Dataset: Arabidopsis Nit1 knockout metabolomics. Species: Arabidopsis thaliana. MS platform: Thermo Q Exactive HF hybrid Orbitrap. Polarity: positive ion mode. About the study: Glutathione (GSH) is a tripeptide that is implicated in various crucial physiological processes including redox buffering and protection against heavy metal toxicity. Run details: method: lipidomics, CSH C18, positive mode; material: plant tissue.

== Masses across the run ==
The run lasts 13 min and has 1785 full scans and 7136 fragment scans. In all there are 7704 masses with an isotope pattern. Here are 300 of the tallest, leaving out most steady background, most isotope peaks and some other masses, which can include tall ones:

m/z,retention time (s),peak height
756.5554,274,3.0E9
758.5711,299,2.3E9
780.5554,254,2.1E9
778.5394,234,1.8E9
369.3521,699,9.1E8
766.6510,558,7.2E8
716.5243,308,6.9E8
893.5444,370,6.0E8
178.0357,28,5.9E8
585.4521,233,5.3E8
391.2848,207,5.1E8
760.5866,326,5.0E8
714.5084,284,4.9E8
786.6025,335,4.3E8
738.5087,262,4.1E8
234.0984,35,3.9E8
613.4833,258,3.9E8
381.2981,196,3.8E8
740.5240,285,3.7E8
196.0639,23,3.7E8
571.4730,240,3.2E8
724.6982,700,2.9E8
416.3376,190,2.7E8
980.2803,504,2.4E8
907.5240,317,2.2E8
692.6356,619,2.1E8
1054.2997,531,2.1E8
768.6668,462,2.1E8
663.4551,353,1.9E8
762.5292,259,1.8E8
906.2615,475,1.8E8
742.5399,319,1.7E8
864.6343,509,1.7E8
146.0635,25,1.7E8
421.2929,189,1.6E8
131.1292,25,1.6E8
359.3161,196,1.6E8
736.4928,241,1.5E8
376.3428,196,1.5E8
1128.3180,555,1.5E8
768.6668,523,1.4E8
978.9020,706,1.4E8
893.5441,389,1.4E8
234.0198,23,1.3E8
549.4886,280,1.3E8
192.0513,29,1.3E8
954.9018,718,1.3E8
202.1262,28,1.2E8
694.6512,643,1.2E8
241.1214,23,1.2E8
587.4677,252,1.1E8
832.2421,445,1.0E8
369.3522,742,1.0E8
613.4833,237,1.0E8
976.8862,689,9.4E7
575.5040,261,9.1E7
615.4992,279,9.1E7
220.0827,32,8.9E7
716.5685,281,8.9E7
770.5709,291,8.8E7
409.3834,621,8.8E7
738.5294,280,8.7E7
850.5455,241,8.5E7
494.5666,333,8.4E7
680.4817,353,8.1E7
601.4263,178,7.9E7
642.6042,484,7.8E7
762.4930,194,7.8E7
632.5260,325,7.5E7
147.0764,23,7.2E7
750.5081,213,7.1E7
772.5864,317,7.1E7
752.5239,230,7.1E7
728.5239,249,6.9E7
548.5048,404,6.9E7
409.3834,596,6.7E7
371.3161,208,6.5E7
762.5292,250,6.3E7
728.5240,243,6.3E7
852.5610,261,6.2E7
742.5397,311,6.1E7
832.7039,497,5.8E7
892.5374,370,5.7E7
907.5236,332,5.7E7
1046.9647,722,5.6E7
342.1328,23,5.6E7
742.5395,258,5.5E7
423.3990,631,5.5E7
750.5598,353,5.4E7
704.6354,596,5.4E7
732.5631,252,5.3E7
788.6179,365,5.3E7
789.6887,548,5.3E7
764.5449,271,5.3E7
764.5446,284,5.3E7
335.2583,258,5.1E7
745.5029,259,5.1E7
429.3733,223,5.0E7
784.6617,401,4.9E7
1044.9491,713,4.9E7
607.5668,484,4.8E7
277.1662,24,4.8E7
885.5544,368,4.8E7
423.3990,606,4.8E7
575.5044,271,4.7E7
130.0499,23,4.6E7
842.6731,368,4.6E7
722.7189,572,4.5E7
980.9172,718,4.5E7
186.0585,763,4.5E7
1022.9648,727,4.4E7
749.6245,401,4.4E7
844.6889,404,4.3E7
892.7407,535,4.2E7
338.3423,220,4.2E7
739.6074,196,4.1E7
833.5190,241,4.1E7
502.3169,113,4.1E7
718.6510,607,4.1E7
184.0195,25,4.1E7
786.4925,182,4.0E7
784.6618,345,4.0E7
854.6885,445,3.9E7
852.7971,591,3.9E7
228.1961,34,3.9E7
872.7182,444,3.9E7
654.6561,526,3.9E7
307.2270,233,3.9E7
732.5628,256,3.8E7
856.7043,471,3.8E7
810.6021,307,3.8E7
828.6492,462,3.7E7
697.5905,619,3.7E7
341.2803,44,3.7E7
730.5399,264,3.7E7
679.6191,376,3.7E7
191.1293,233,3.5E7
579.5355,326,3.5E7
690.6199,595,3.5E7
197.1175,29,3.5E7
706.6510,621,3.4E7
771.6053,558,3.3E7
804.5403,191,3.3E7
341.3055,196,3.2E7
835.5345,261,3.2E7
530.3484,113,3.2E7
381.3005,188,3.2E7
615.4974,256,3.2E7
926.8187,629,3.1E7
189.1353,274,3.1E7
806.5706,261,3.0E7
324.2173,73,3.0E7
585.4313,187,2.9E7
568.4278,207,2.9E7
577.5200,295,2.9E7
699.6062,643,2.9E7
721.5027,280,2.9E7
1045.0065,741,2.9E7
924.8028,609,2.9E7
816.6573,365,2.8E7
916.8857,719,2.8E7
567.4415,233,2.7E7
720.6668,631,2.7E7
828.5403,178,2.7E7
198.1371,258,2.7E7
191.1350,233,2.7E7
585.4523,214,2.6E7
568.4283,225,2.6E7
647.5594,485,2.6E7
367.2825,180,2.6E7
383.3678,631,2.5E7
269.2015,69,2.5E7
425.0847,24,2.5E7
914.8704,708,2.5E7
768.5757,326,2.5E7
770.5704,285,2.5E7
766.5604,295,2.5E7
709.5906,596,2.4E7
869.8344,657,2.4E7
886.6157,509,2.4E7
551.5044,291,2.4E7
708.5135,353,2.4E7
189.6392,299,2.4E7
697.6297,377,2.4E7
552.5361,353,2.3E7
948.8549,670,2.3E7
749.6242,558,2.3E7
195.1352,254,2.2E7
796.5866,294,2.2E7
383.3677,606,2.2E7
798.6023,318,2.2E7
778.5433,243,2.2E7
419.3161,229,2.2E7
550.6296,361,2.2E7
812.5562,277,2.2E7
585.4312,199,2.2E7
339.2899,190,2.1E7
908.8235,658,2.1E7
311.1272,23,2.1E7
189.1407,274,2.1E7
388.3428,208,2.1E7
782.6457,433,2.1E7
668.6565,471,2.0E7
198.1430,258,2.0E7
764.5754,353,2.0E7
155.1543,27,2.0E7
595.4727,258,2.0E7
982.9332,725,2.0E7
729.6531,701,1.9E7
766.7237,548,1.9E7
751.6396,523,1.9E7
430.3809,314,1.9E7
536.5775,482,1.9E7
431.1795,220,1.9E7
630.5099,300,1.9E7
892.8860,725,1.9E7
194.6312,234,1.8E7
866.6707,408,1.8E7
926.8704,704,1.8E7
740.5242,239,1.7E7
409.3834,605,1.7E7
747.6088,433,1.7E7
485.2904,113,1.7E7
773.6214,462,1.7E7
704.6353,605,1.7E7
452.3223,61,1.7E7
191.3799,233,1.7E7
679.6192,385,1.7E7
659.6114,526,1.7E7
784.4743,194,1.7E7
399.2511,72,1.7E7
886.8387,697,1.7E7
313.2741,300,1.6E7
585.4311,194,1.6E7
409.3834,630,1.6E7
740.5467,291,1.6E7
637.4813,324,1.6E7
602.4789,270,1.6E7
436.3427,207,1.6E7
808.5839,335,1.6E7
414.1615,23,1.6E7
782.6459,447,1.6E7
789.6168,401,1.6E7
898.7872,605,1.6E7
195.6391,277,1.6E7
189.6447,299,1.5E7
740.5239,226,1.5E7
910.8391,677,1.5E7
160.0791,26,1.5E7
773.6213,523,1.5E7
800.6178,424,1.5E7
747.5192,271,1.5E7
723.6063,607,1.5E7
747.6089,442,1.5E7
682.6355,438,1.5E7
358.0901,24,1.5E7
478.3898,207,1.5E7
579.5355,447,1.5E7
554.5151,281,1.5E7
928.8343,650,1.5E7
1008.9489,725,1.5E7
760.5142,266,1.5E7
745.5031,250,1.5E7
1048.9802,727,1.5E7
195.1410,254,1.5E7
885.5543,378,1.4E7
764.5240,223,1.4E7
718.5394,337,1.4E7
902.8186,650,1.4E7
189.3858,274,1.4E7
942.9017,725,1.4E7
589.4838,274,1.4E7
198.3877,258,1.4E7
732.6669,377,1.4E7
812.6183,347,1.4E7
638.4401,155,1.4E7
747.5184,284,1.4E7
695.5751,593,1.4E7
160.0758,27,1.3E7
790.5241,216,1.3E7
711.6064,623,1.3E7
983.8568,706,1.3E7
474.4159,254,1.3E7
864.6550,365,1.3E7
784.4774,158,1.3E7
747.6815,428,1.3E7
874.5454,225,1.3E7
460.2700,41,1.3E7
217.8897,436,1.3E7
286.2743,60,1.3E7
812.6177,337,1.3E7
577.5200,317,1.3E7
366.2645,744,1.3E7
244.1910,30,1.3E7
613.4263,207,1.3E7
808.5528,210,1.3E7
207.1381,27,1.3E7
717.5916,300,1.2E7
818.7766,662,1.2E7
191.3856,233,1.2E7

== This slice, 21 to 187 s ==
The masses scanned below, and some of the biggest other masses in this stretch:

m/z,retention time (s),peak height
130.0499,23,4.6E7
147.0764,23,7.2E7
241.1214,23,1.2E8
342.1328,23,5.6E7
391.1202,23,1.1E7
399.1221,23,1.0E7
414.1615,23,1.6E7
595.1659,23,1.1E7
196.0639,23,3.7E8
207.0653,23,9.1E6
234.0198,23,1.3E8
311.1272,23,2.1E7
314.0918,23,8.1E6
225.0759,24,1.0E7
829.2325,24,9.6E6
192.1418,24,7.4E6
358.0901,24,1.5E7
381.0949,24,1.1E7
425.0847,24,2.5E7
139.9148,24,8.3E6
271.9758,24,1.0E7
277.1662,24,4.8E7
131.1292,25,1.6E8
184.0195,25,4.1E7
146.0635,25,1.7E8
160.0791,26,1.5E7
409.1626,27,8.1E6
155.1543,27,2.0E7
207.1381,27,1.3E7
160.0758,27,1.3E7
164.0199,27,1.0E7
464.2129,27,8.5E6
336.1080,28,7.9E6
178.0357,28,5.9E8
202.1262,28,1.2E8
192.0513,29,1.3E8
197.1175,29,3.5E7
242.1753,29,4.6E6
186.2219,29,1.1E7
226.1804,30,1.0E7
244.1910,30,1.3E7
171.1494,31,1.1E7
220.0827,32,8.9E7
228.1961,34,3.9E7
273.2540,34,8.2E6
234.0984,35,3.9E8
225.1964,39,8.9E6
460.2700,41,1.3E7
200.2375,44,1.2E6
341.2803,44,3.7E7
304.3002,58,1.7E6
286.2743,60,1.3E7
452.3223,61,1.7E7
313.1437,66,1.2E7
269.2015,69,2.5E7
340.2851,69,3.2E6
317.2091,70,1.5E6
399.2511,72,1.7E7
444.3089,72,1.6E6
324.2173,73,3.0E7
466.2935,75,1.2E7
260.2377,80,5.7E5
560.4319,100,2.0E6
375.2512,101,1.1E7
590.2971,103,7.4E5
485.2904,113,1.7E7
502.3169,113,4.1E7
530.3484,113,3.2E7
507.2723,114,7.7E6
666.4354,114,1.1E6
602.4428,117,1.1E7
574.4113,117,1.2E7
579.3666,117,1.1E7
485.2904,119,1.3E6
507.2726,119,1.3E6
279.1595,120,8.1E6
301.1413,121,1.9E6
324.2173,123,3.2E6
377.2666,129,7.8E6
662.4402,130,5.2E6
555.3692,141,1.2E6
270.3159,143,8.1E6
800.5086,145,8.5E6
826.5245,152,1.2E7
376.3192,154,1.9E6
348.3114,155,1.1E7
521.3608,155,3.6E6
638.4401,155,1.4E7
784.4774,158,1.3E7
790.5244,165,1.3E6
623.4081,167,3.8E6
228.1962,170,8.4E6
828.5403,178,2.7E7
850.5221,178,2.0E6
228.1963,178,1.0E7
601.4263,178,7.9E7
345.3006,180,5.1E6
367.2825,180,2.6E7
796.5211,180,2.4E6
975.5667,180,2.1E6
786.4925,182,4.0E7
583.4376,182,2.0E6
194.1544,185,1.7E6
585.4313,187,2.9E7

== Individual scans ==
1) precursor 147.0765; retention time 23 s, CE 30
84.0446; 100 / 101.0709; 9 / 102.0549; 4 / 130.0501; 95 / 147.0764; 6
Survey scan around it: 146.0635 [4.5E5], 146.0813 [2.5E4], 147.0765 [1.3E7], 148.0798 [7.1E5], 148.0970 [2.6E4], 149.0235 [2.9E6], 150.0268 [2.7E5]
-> C5H10N2O3, seen as [M+H]+; assigned to Glutamine, NC(=O)CCC(N)C(=O)O. Confidence 0.91.
Candidates for C5H10N2O3 [M+H]+, with the chance of each: 0.91 Glutamine, NC(=O)CCC(N)C(=O)O; 0.09 something else
Peak assignments: 147.0764 C5H11N2O3+ (precursor); 130.0501 C5H8NO3+ (NH3 lost); 102.0549 C4H8NO2+ (CH3NO lost); 101.0709 C4H9N2O+ (CH2O2 lost); 84.0446 C4H6NO+ (CH5NO2 lost)

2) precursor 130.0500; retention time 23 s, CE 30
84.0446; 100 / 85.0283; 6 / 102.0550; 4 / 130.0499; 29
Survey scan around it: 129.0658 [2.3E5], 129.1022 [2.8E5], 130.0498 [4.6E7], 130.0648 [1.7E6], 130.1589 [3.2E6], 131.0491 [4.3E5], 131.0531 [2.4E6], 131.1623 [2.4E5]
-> Comes out with scan 1, and together they fit one molecule, C5H10N2O3, as [M+H]+ there and [M+H-NH3]+ here. So this ion is probably C5H8NO3+.
Candidates for C5H9NO4 [M+H-H2O]+, with the chance of each: 0.27 glutamic acid, NC(CCC(=O)O)C(=O)O; 0.73 something else
Peak assignments: 130.0499 C5H8NO3+ (precursor); 85.0283 C4H5O2+ (CH3NO lost); 84.0446 C4H6NO+ (CH2O2 lost)

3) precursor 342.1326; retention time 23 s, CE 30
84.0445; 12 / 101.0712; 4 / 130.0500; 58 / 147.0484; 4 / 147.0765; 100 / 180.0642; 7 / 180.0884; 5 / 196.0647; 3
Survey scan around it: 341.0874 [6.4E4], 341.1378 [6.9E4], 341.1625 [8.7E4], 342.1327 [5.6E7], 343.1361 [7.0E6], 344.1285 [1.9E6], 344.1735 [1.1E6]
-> Fragments with one fitting formula: 147.0765 C5H11N2O3+, 130.0500 C5H8NO3+, 84.0445 C4H6NO+.

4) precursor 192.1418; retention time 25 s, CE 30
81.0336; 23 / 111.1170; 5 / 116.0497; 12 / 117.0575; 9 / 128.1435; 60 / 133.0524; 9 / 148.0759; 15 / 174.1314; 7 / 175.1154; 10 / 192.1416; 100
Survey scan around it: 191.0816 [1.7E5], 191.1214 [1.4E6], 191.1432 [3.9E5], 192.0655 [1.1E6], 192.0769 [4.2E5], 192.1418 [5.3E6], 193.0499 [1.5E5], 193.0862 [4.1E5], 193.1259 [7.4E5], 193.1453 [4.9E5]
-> Likely 8-aminooctyl-methyl-oxidosulfanium, C[S+]([O-])CCCCCCCCN (C9H21NOS, [M+H]+). Confidence 0.71.
Candidates for C9H21NOS [M+H]+, with the chance of each: 0.71 8-aminooctyl-methyl-oxidosulfanium, C[S+]([O-])CCCCCCCCN; 0.29 something else
Peak assignments: 192.1416 C9H22NOS+ (precursor); 175.1154 C9H19OS+ (NH3 lost); 174.1314 C9H20NS+ (H2O lost); 128.1435 C8H18N+ (CH4OS lost); 111.1170 C8H15+

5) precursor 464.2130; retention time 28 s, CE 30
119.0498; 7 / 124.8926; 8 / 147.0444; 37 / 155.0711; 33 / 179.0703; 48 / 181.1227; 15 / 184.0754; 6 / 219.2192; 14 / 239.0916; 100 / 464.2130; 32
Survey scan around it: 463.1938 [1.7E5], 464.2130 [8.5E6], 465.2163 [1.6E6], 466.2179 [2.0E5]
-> Tentative composition C20H34NO11+. Confidence 0.50.
Peak assignments: 464.2130 C20H34NO11+ (precursor); 239.0916 C12H15O5+; 184.0754 C12H10NO+; 181.1227 C11H17O2+; 179.0703 C10H11O3+; 155.0711 C8H11O3+; 147.0444 C9H7O2+; 119.0498 C8H7O+

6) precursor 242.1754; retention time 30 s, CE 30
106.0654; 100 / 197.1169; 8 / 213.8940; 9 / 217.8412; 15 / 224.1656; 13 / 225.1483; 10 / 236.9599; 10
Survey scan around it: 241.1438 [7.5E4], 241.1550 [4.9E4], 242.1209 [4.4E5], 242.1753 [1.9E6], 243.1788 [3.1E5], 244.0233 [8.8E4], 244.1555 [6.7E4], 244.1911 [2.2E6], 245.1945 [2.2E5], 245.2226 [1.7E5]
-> Tentative composition C13H24NO3+. Confidence 0.68.
Peak assignments: 225.1483 C13H21O3+ (NH3 lost); 224.1656 C13H22NO2+ (H2O lost); 197.1169 C11H17O3+ (C2H7N lost); 106.0654 C7H8N+

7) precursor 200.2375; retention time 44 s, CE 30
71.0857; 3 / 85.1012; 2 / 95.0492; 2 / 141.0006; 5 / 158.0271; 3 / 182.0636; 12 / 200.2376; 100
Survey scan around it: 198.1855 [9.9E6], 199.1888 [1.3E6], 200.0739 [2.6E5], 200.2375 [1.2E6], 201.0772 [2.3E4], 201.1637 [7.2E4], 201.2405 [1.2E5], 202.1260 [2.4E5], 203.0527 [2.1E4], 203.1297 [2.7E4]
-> Fragments with one fitting formula: 85.1012 C6H13+, 71.0857 C5H11+.

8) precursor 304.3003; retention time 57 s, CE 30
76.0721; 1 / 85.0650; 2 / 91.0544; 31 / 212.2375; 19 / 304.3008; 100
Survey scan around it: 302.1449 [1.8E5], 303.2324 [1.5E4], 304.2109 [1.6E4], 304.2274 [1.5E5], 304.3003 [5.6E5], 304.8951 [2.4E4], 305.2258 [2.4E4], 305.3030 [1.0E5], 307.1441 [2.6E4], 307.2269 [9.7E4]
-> Ion C21H38N+, likely [M]+ of C21H38N; structure open. Confidence 0.82. Likely class: Benzene and substituted derivatives.
Peak assignments: 304.3008 C21H38N+ (precursor); 212.2375 C14H30N+ (C7H8 lost); 91.0544 C7H7+

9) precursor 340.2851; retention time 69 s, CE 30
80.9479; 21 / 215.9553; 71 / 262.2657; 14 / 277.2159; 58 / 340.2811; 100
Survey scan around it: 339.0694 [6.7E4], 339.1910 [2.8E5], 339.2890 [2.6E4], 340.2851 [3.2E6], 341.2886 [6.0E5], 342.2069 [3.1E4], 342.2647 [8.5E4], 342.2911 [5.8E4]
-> Tentative composition C20H38NO3+. This scan alone may not settle the call.

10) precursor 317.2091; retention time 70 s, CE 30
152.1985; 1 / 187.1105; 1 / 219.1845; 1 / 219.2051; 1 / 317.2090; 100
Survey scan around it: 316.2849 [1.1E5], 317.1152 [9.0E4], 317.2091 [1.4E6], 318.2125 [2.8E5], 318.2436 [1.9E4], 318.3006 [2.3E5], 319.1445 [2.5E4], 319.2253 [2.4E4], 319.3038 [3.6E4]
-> The ion is C18H30NaO3+. Another ion of the same compound would help confirm this.

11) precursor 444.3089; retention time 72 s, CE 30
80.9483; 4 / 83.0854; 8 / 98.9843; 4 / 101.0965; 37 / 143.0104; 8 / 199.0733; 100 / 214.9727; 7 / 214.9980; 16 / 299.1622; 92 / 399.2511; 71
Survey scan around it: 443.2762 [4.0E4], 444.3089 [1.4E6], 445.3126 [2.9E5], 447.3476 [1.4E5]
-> Ion C20H47NO7P+, likely [M+NH4]+ of C20H43O7P; structure open. Confidence 0.83.
Candidates for C20H43O7P [M+NH4]+, with the chance of each: 0.10 CCCCCCOCCOP(=O)(OCCOCCCC)OCCOCCCC (in silico); 0.90 something else
Peak assignments: 399.2511 C18H40O7P+ (C2H7N lost); 299.1622 C12H28O6P+ (C8H19NO lost); 199.0733 C6H16O5P+; 143.0104 C2H8O5P+; 101.0965 C6H13O+; 98.9843 H4O4P+; 83.0854 C6H11+

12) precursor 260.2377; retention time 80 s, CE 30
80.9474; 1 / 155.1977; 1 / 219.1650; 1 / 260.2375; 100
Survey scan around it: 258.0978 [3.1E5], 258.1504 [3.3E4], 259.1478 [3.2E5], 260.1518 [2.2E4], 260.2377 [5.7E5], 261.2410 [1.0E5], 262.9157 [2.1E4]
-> The ion is C18H30N+. Another ion of the same compound would help confirm this.

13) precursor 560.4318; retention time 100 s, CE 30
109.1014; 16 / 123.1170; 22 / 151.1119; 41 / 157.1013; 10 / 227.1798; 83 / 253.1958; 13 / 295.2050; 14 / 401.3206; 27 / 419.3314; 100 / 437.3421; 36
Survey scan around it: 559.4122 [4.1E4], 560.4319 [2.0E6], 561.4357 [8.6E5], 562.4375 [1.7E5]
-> Fragments with one fitting formula: 157.1013 C12H13+, 151.1119 C10H15O+, 123.1170 C9H15+, 109.1014 C8H13+.

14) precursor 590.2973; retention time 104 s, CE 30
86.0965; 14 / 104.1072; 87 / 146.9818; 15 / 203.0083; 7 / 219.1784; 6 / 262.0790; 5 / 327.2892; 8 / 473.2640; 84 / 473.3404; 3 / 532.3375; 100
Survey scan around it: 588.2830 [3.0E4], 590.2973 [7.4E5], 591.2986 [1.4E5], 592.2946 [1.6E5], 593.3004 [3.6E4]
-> Fragments with one fitting formula: 104.1072 C5H14NO+, 86.0965 C5H12N+. Often a marker: 104.1072 (choline); isomers are possible.

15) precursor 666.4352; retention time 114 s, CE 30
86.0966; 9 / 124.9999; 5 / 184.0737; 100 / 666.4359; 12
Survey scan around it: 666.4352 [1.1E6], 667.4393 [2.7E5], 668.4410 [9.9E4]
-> Tentatively the lipid PC 25:1;O2 (C33H64NO10P, [M+H]+). This scan alone may not settle the call. Confidence 0.65.
Peak assignments: 666.4359 C33H65NO10P+ (precursor); 184.0737 C5H15NO4P+; 124.9999 C2H6O4P+; 86.0966 C5H12N+

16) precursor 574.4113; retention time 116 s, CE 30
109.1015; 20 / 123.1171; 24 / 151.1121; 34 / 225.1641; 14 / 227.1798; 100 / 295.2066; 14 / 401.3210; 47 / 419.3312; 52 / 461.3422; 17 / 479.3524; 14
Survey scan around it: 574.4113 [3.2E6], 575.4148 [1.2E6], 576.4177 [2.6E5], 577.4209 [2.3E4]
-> Ion C34H56NO6+, likely [M+NH4]+ of C34H52O6; structure open. Confidence 0.90.
Peak assignments: 479.3524 C32H47O3+; 461.3422 C32H45O2+; 295.2066 C21H27O+; 227.1798 C17H23+; 225.1641 C17H21+; 151.1121 C10H15O+; 123.1171 C9H15+; 109.1015 C8H13+

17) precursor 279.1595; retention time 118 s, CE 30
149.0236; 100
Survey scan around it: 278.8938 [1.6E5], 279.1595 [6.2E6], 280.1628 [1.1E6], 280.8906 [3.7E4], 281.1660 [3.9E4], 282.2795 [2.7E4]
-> Tentatively Dibutyl phthalate, CCCCOC(=O)c1ccccc1C(=O)OCCCC or a related isomer (C16H22O4, [M+H]+). Confidence 0.61. Likely class: Benzene and substituted derivatives.
Candidates for C16H22O4 [M+H]+, with the chance of each: 0.47 Dibutyl phthalate, CCCCOC(=O)c1ccccc1C(=O)OCCCC; 0.05 Diisobutyl phthalate, CC(C)COC(=O)c1ccccc1C(=O)OCC(C)C; 0.05 Octyl hydrogen phthalate, CCCCCCCCOC(=O)c1ccccc1C(=O)O; 0.04 Butyl isobutyl phthalate, CCCCOC(=O)c1ccccc1C(=O)OCC(C)C; 0.39 something else
Peak assignments: 149.0236 C8H5O3+ (C8H18O lost)

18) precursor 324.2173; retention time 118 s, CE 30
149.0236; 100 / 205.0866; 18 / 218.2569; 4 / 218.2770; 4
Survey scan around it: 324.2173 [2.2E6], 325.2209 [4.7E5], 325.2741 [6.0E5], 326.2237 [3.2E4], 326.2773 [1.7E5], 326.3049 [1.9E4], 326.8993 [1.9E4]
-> Tentatively 2-O-(3-methylbutyl) 1-O-pentyl benzene-1,2-dicarboxylate, CCCCCOC(=O)c1ccccc1C(=O)OCCC(C)C or a related isomer (C18H26O4, [M+NH4]+). Confidence 0.51. Likely class: Benzene and substituted derivatives.
Peak assignments: 149.0236 C8H5O3+

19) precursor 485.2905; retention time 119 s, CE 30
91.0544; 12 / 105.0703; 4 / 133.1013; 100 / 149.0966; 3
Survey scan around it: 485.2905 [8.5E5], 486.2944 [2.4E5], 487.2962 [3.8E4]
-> C29H40O6, [M+H]+: CCCc1ccc(C2OC(C(O)CO)C3OC(c4ccc(CCC)cc4)OC(CCC)C3O2)cc1 or an isomer (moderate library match). Belongs to Benzenoids > Benzene and substituted derivatives.
Peak assignments: 149.0966 C10H13O+; 133.1013 C10H13+; 105.0703 C8H9+; 91.0544 C7H7+

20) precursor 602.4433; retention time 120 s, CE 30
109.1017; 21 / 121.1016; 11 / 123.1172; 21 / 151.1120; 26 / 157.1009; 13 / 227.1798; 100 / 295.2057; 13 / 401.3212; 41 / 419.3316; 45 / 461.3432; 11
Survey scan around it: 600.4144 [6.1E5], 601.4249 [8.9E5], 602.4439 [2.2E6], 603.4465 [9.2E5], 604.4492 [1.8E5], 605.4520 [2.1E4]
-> Fragments with one fitting formula: 151.1120 C10H15O+, 123.1172 C9H15+, 109.1017 C8H13+.

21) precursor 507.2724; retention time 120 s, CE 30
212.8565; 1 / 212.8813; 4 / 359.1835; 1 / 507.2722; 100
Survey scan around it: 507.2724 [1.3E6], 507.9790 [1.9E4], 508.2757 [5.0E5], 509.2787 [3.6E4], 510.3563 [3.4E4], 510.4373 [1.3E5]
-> Comes out with scan 19, and together they fit one molecule, C29H40O6, as [M+H]+ there and [M+Na]+ here. The ion is then C29H40NaO6+.

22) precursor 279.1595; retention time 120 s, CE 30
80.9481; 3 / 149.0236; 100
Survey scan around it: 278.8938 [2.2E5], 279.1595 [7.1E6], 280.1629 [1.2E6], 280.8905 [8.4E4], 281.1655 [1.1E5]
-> Tentatively Dibutyl phthalate, CCCCOC(=O)c1ccccc1C(=O)OCCCC or a related isomer (C16H22O4, [M+H]+). Confidence 0.61. Likely class: Benzene and substituted derivatives.
Candidates for C16H22O4 [M+H]+, with the chance of each: 0.42 Dibutyl phthalate, CCCCOC(=O)c1ccccc1C(=O)OCCCC; 0.04 Diisobutyl phthalate, CC(C)COC(=O)c1ccccc1C(=O)OCC(C)C; 0.04 Octyl hydrogen phthalate, CCCCCCCCOC(=O)c1ccccc1C(=O)O; 0.50 something else
Peak assignments: 149.0236 C8H5O3+ (C8H18O lost)

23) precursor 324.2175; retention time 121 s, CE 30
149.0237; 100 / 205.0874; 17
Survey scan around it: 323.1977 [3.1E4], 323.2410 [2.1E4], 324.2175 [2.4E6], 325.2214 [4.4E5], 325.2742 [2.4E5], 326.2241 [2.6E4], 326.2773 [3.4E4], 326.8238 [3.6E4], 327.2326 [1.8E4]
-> Ion C18H30NO4+, likely [M+NH4]+ of C18H26O4; structure open. Confidence 0.98. Likely class: Benzene and substituted derivatives.
Candidates for C18H26O4 [M+NH4]+, with the chance of each: 0.12 1-O-butyl 2-O-hexyl benzene-1,2-dicarboxylate, CCCCCCOC(=O)c1ccccc1C(=O)OCCCC; 0.88 something else
Peak assignments: 149.0237 C8H5O3+

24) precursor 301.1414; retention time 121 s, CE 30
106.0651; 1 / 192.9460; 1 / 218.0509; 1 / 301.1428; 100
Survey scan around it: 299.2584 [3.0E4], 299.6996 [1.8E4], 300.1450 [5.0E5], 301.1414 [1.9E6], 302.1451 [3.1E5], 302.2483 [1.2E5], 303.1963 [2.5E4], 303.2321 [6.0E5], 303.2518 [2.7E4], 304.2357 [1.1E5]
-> The ion is C16H22NaO4+. This scan alone may not settle the call.

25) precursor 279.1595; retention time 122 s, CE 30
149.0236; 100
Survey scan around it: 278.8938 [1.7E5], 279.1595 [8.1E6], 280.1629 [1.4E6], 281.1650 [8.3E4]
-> Tentatively Dibutyl phthalate, CCCCOC(=O)c1ccccc1C(=O)OCCCC or a related isomer (C16H22O4, [M+H]+). Confidence 0.59. Likely class: Benzene and substituted derivatives.
Candidates for C16H22O4 [M+H]+, with the chance of each: 0.47 Dibutyl phthalate, CCCCOC(=O)c1ccccc1C(=O)OCCCC; 0.05 Octyl hydrogen phthalate, CCCCCCCCOC(=O)c1ccccc1C(=O)O; 0.04 Diisobutyl phthalate, CC(C)COC(=O)c1ccccc1C(=O)OCC(C)C; 0.44 something else
Peak assignments: 149.0236 C8H5O3+ (C8H18O lost)

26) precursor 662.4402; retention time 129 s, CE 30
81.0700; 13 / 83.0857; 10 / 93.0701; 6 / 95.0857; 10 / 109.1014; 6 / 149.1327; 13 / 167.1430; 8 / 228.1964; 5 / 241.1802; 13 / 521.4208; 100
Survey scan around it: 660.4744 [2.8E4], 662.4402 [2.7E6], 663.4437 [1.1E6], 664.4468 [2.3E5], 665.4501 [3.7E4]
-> Tentative composition C34H65NO9P+. Confidence 0.78.
Peak assignments: 521.4208 C32H57O5+ (C2H8NO4P lost); 241.1802 C14H25O3+; 228.1964 C13H26NO2+; 167.1430 C11H19O+; 149.1327 C11H17+; 109.1014 C8H13+; 95.0857 C7H11+; 93.0701 C7H9+; 83.0857 C6H11+; 81.0700 C6H9+

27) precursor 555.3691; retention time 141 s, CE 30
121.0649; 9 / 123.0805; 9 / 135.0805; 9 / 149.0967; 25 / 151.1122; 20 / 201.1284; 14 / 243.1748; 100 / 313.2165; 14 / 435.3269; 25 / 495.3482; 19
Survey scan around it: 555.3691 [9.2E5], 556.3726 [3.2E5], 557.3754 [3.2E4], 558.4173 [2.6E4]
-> Ion C34H51O6+, likely [M+H]+ of C34H50O6; structure open. Confidence 0.83.
Peak assignments: 495.3482 C32H47O4+ (C2H4O2 lost); 435.3269 C30H43O2+ (C4H8O4 lost); 313.2165 C21H29O2+; 243.1748 C17H23O+; 201.1284 C14H17O+; 151.1122 C10H15O+; 149.0967 C10H13O+; 135.0805 C9H11O+; 123.0805 C8H11O+; 121.0649 C8H9O+

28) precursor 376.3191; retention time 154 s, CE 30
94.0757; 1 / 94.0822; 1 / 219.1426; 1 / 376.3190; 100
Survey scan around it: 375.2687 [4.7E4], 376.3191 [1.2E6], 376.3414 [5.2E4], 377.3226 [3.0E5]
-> The ion is C22H43NNaO2+. Another ion of the same compound would help confirm this.

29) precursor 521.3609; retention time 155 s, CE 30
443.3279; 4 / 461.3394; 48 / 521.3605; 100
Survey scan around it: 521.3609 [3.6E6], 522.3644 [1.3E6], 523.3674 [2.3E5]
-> Tentative composition C32H50NaO4+. Confidence 0.80.
Peak assignments: 521.3605 C32H50NaO4+ (precursor); 461.3394 C30H46NaO2+ (C2H4O2 lost); 443.3279 C30H44NaO+ (C2H6O3 lost)

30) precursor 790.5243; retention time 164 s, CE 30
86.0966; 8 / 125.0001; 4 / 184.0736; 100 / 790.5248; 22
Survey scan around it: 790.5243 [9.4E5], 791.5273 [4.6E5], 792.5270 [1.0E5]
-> Tentative composition C41H77NO11P+. Confidence 0.80.
Peak assignments: 790.5248 C41H77NO11P+ (precursor); 184.0736 C5H15NO4P+; 125.0001 C2H6O4P+; 86.0966 C5H12N+

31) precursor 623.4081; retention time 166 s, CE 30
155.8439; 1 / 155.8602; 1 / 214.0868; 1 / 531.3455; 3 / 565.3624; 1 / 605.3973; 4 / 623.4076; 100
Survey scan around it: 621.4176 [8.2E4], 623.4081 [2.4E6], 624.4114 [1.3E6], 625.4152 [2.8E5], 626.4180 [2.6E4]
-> Ion C40H56NaO4+, likely [M+Na]+ of C40H56O4; structure open. Confidence 0.89. Likely class: Prenol lipids.
Candidates for C40H56O4 [M+Na]+, with the chance of each: 0.12 9'-cis-neoxanthin, CC(C=C=C1C(C)(C)CC(O)CC1(C)O)=CC=CC(C)=CC=CC=C(C)C=CC=C(C)C=CC12OC1(C)CC(O)CC2(C)C; 0.05 CC(=O)CC(O)CC(C)=C(C)CC(=O)C(C)=CC=CC(C)=CC=CC=C(C)C=CC=C(C)C=CC1=C(C)CC(O)CC1(C)C (in silico); 0.03 capsorubin, CC(C=CC=C(C)C=CC(=O)C1(C)CC(O)CC1(C)C)=CC=CC=C(C)C=CC=C(C)C=CC(=O)C1(C)CC(O)CC1(C)C; 0.80 something else
Peak assignments: 623.4076 C40H56NaO4+ (precursor); 605.3973 C40H54NaO3+ (H2O lost); 531.3455 C33H48NaO4+ (C7H8 lost)

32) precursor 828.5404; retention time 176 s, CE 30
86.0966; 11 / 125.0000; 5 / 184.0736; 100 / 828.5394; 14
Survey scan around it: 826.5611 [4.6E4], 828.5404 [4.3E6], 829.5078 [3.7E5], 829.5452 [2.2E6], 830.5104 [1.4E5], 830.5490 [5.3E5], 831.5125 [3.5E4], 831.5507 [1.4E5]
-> Probably PC 36:5;O3, C44H78NO11P, as [M+H]+. Confidence 0.79.
Peak assignments: 828.5394 C44H79NO11P+ (precursor); 184.0736 C5H15NO4P+; 125.0000 C2H6O4P+; 86.0966 C5H12N+

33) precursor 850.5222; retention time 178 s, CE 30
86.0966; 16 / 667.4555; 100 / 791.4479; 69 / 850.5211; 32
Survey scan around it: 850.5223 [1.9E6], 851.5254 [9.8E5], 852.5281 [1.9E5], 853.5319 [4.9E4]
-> Appears at about the same time as scan 32, and together they fit one molecule, C44H78NO11P, as [M+H]+ there and [M+Na]+ here. So this ion is probably C44H78NNaO11P+.
Candidates for C44H78NO11P [M+Na]+, with the chance of each: 0.25 CCCCCC=CCC1C(=CC2OC2CCCC(=O)OC(COC(=O)CCCCCCCCCCCCCCC)COP(=O)([O-])OCC[N+](C)(C)C)C(=O)CC1O; 0.07 CCCCCC=CCC=CCCCCCCCC(=O)OCC(COP(=O)([O-])OCC[N+](C)(C)C)OC(=O)CC=CCC1C(O)CC(O)C1C=CC(O)CCCCC; 0.06 CCCCCC=CCC=CCCCCCCCC(=O)OC(COC(=O)CC=CCC1C(O)CC(O)C1C=CC(O)CCCCC)COP(=O)([O-])OCC[N+](C)(C)C; 0.62 something else
Peak assignments: 850.5211 C44H78NNaO11P+ (precursor); 791.4479 C41H69NaO11P+ (C3H9N lost); 86.0966 C5H12N+

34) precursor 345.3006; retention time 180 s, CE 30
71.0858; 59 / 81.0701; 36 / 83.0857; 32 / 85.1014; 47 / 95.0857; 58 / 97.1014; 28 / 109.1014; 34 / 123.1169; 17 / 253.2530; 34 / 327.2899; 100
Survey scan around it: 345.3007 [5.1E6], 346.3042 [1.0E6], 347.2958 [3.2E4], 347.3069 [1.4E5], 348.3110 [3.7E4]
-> Probably MG 17:0, C20H40O4, as [M+H]+. Confidence 0.76.
Peak assignments: 327.2899 C20H39O3+ (H2O lost); 253.2530 C17H33O+ (C3H8O3 lost); 123.1169 C9H15+; 109.1014 C8H13+; 97.1014 C7H13+; 95.0857 C7H11+; 85.1014 C6H13+; 83.0857 C6H11+; 81.0701 C6H9+; 71.0858 C5H11+

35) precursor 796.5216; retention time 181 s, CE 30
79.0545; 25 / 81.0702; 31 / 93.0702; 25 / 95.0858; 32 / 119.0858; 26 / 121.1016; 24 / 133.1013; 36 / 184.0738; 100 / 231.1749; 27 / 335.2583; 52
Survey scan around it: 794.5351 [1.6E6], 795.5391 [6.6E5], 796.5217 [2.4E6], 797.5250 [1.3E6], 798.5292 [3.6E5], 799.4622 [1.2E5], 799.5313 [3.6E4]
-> Fragments with one fitting formula: 133.1013 C10H13+, 119.0858 C9H11+, 95.0858 C7H11+, 93.0702 C7H9+, 81.0702 C6H9+, 79.0545 C6H7+.

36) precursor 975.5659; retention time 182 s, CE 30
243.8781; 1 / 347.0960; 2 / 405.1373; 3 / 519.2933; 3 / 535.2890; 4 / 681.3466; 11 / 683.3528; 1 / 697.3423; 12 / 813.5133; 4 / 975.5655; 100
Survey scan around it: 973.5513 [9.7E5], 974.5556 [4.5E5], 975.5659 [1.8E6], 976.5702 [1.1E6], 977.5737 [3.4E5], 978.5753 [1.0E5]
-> Neutral losses: C6H10O5 to 813.5133.

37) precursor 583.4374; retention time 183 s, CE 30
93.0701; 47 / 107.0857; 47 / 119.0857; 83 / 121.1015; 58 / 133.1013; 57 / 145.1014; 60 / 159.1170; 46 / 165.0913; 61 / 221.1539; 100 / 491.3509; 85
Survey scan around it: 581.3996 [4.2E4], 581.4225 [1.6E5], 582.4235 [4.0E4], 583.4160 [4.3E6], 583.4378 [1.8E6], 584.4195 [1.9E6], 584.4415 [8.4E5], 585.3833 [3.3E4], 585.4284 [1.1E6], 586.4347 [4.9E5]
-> Fragments with one fitting formula: 165.0913 C10H13O2+, 159.1170 C12H15+, 145.1014 C11H13+, 133.1013 C10H13+, 119.0857 C9H11+, 107.0857 C8H11+, 93.0701 C7H9+. The spectrum may be mixed.

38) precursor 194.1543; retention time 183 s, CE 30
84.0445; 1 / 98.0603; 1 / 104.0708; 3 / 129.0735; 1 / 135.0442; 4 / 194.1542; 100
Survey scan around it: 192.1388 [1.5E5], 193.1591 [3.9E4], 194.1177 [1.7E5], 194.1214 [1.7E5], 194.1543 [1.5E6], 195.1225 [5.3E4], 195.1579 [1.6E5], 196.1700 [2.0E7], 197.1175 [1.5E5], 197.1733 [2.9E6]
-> The ion is C12H20NO+. Possibly formed in the source.

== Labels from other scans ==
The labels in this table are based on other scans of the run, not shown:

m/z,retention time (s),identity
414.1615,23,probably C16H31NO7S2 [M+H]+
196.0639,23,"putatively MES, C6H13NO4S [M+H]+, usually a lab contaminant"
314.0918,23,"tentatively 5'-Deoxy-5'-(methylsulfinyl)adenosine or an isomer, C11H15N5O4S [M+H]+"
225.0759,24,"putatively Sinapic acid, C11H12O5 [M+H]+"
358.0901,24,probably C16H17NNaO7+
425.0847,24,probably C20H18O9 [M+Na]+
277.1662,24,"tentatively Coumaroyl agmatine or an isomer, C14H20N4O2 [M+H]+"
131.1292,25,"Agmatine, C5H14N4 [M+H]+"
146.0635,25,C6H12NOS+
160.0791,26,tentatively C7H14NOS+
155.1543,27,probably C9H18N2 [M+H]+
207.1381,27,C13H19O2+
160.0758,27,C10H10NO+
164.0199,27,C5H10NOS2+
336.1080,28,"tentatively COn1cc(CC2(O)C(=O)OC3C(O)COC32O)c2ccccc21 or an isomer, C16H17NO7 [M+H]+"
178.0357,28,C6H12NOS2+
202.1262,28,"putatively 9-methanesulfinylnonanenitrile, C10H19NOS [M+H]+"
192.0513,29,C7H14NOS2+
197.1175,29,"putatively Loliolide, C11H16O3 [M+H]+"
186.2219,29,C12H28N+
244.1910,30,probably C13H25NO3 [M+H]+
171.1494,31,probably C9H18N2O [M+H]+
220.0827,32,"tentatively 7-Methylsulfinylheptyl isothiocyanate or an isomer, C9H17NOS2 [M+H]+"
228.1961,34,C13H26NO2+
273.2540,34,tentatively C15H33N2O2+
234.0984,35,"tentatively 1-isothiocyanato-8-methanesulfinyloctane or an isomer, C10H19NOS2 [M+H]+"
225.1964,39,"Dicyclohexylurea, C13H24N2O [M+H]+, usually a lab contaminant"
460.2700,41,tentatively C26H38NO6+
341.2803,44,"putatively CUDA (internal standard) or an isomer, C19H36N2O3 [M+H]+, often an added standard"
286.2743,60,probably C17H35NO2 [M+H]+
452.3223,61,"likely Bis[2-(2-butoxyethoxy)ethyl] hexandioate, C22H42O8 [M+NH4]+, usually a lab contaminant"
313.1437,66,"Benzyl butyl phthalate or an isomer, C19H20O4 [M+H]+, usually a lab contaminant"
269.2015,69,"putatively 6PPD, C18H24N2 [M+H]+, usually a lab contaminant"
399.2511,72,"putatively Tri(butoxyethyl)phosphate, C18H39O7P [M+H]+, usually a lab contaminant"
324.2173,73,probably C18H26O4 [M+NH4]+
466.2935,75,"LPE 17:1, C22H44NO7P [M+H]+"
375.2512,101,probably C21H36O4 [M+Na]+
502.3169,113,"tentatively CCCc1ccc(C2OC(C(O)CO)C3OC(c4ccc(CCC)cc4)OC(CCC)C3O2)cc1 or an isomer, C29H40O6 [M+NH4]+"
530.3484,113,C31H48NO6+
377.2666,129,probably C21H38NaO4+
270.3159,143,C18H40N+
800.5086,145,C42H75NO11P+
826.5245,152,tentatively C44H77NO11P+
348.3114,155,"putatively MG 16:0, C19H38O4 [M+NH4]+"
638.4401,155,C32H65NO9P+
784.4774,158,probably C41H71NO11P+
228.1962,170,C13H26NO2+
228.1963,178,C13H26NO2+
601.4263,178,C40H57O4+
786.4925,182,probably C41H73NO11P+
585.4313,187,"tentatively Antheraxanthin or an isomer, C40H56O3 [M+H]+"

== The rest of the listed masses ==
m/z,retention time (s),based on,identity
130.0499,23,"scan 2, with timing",probably [M+H-NH3]+ of the molecule that gives 147.0764 (Glutamine)
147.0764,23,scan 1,"Glutamine, C5H10N2O3 [M+H]+"
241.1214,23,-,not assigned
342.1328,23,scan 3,not assigned
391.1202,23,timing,"probably [2M+H]+ of the molecule that gives 196.0639 (putatively MES), usually a lab contaminant"
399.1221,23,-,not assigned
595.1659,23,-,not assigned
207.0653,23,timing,probably [M+H-H2O]+ of the molecule that gives 225.0759 (putatively Sinapic acid)
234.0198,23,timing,"probably [M+K]+ of the molecule that gives 196.0639 (putatively MES), usually a lab contaminant"
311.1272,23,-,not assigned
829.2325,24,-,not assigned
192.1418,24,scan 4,"likely 8-aminooctyl-methyl-oxidosulfanium, C9H21NOS [M+H]+"
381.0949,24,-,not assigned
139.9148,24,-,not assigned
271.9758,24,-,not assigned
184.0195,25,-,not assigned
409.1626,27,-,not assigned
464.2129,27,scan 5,tentatively C20H34NO11+
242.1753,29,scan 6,tentatively C13H24NO3+
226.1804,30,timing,probably [M+H-H2O]+ of the molecule that gives 244.1910 (C13H25NO3)
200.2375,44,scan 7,not assigned
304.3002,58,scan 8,probably C21H38N [M]+
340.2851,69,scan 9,tentatively C20H38NO3+
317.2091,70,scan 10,probably C18H30NaO3+
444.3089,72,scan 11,probably C20H43O7P [M+NH4]+
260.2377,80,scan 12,probably C18H30N+
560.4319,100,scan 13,not assigned
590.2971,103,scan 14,not assigned
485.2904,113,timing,probably [M+H]+ of the molecule that gives 502.3169 (C29H40O6)
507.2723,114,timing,probably [M+Na]+ of the molecule that gives 502.3169 (C29H40O6)
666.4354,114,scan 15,"tentatively PC 25:1;O2, C33H64NO10P [M+H]+"
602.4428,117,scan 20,not assigned
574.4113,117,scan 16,probably C34H52O6 [M+NH4]+
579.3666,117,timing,probably [M+Na]+ of the molecule that gives 574.4113 (C34H52O6)
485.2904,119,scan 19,"tentatively CCCc1ccc(C2OC(C(O)CO)C3OC(c4ccc(CCC)cc4)OC(CCC)C3O2)cc1 or an isomer, C29H40O6 [M+H]+"
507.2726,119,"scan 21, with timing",probably [M+Na]+ of the molecule that gives 485.2904 (C29H40O6)
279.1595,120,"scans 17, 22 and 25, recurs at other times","tentatively Dibutyl phthalate or an isomer, C16H22O4 [M+H]+, usually a lab contaminant (perhaps background, or a peak's tail)"
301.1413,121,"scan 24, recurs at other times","probably C16H22NaO4+ (perhaps background, or a peak's tail)"
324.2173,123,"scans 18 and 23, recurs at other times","tentatively 2-O-(3-methylbutyl) 1-O-pentyl benzene-1,2-dicarboxylate or an isomer, C18H26O4 [M+NH4]+, usually a lab contaminant (perhaps background, or a peak's tail)"
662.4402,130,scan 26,tentatively C34H65NO9P+
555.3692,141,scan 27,probably C34H50O6 [M+H]+
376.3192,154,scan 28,probably C22H43NNaO2+
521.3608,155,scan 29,tentatively C32H50NaO4+
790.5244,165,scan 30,tentatively C41H77NO11P+
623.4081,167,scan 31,probably C40H56O4 [M+Na]+
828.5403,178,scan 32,"likely PC 36:5;O3, C44H78NO11P [M+H]+"
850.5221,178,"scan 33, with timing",probably [M+Na]+ of the molecule that gives 828.5403 (likely PC 36:5;O3)
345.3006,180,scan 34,"likely MG 17:0, C20H40O4 [M+H]+"
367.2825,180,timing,probably [M+Na]+ of the molecule that gives 345.3006 (likely MG 17:0)
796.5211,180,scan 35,not assigned
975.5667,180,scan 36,not assigned
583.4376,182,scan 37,not assigned
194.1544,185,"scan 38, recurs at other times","probably C12H20NO+ (perhaps background, or a peak's tail)"

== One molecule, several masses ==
- At 23 s, 2 masses probably come from one molecule, Glutamine (C5H10N2O3): 147.0764 [M+H]+ and 130.0499 [M+H-NH3]+.
- At 23 s, 3 masses probably come from one molecule, putatively MES (C6H13NO4S), usually a lab contaminant: 196.0639 [M+H]+, 234.0198 [M+K]+ and 391.1202 [2M+H]+.
- At 24 s, 2 masses probably come from one molecule, putatively Sinapic acid (C11H12O5): 225.0759 [M+H]+ and 207.0653 [M+H-H2O]+.
- At 30 s, 2 masses probably come from one molecule, C13H25NO3: 244.1910 [M+H]+ and 226.1804 [M+H-H2O]+.
- At 113 s, 3 masses probably come from one molecule, tentatively CCCc1ccc(C2OC(C(O)CO)C3OC(c4ccc(CCC)cc4)OC(CCC)C3O2)cc1 or an isomer (C29H40O6): 502.3169 [M+NH4]+, 485.2904 [M+H]+ and 507.2723 [M+Na]+.
- At 117 s, 2 masses probably come from one molecule, C34H52O6: 574.4113 [M+NH4]+ and 579.3666 [M+Na]+.
- At 119 s, 2 masses probably come from one molecule, tentatively CCCc1ccc(C2OC(C(O)CO)C3OC(c4ccc(CCC)cc4)OC(CCC)C3O2)cc1 or an isomer (C29H40O6): 485.2904 [M+H]+ and 507.2726 [M+Na]+.
- At 178 s, 2 masses probably come from one molecule, likely PC 36:5;O3 (C44H78NO11P): 828.5403 [M+H]+ and 850.5221 [M+Na]+.
- At 180 s, 2 masses probably come from one molecule, likely MG 17:0 (C20H40O4): 345.3006 [M+H]+ and 367.2825 [M+Na]+.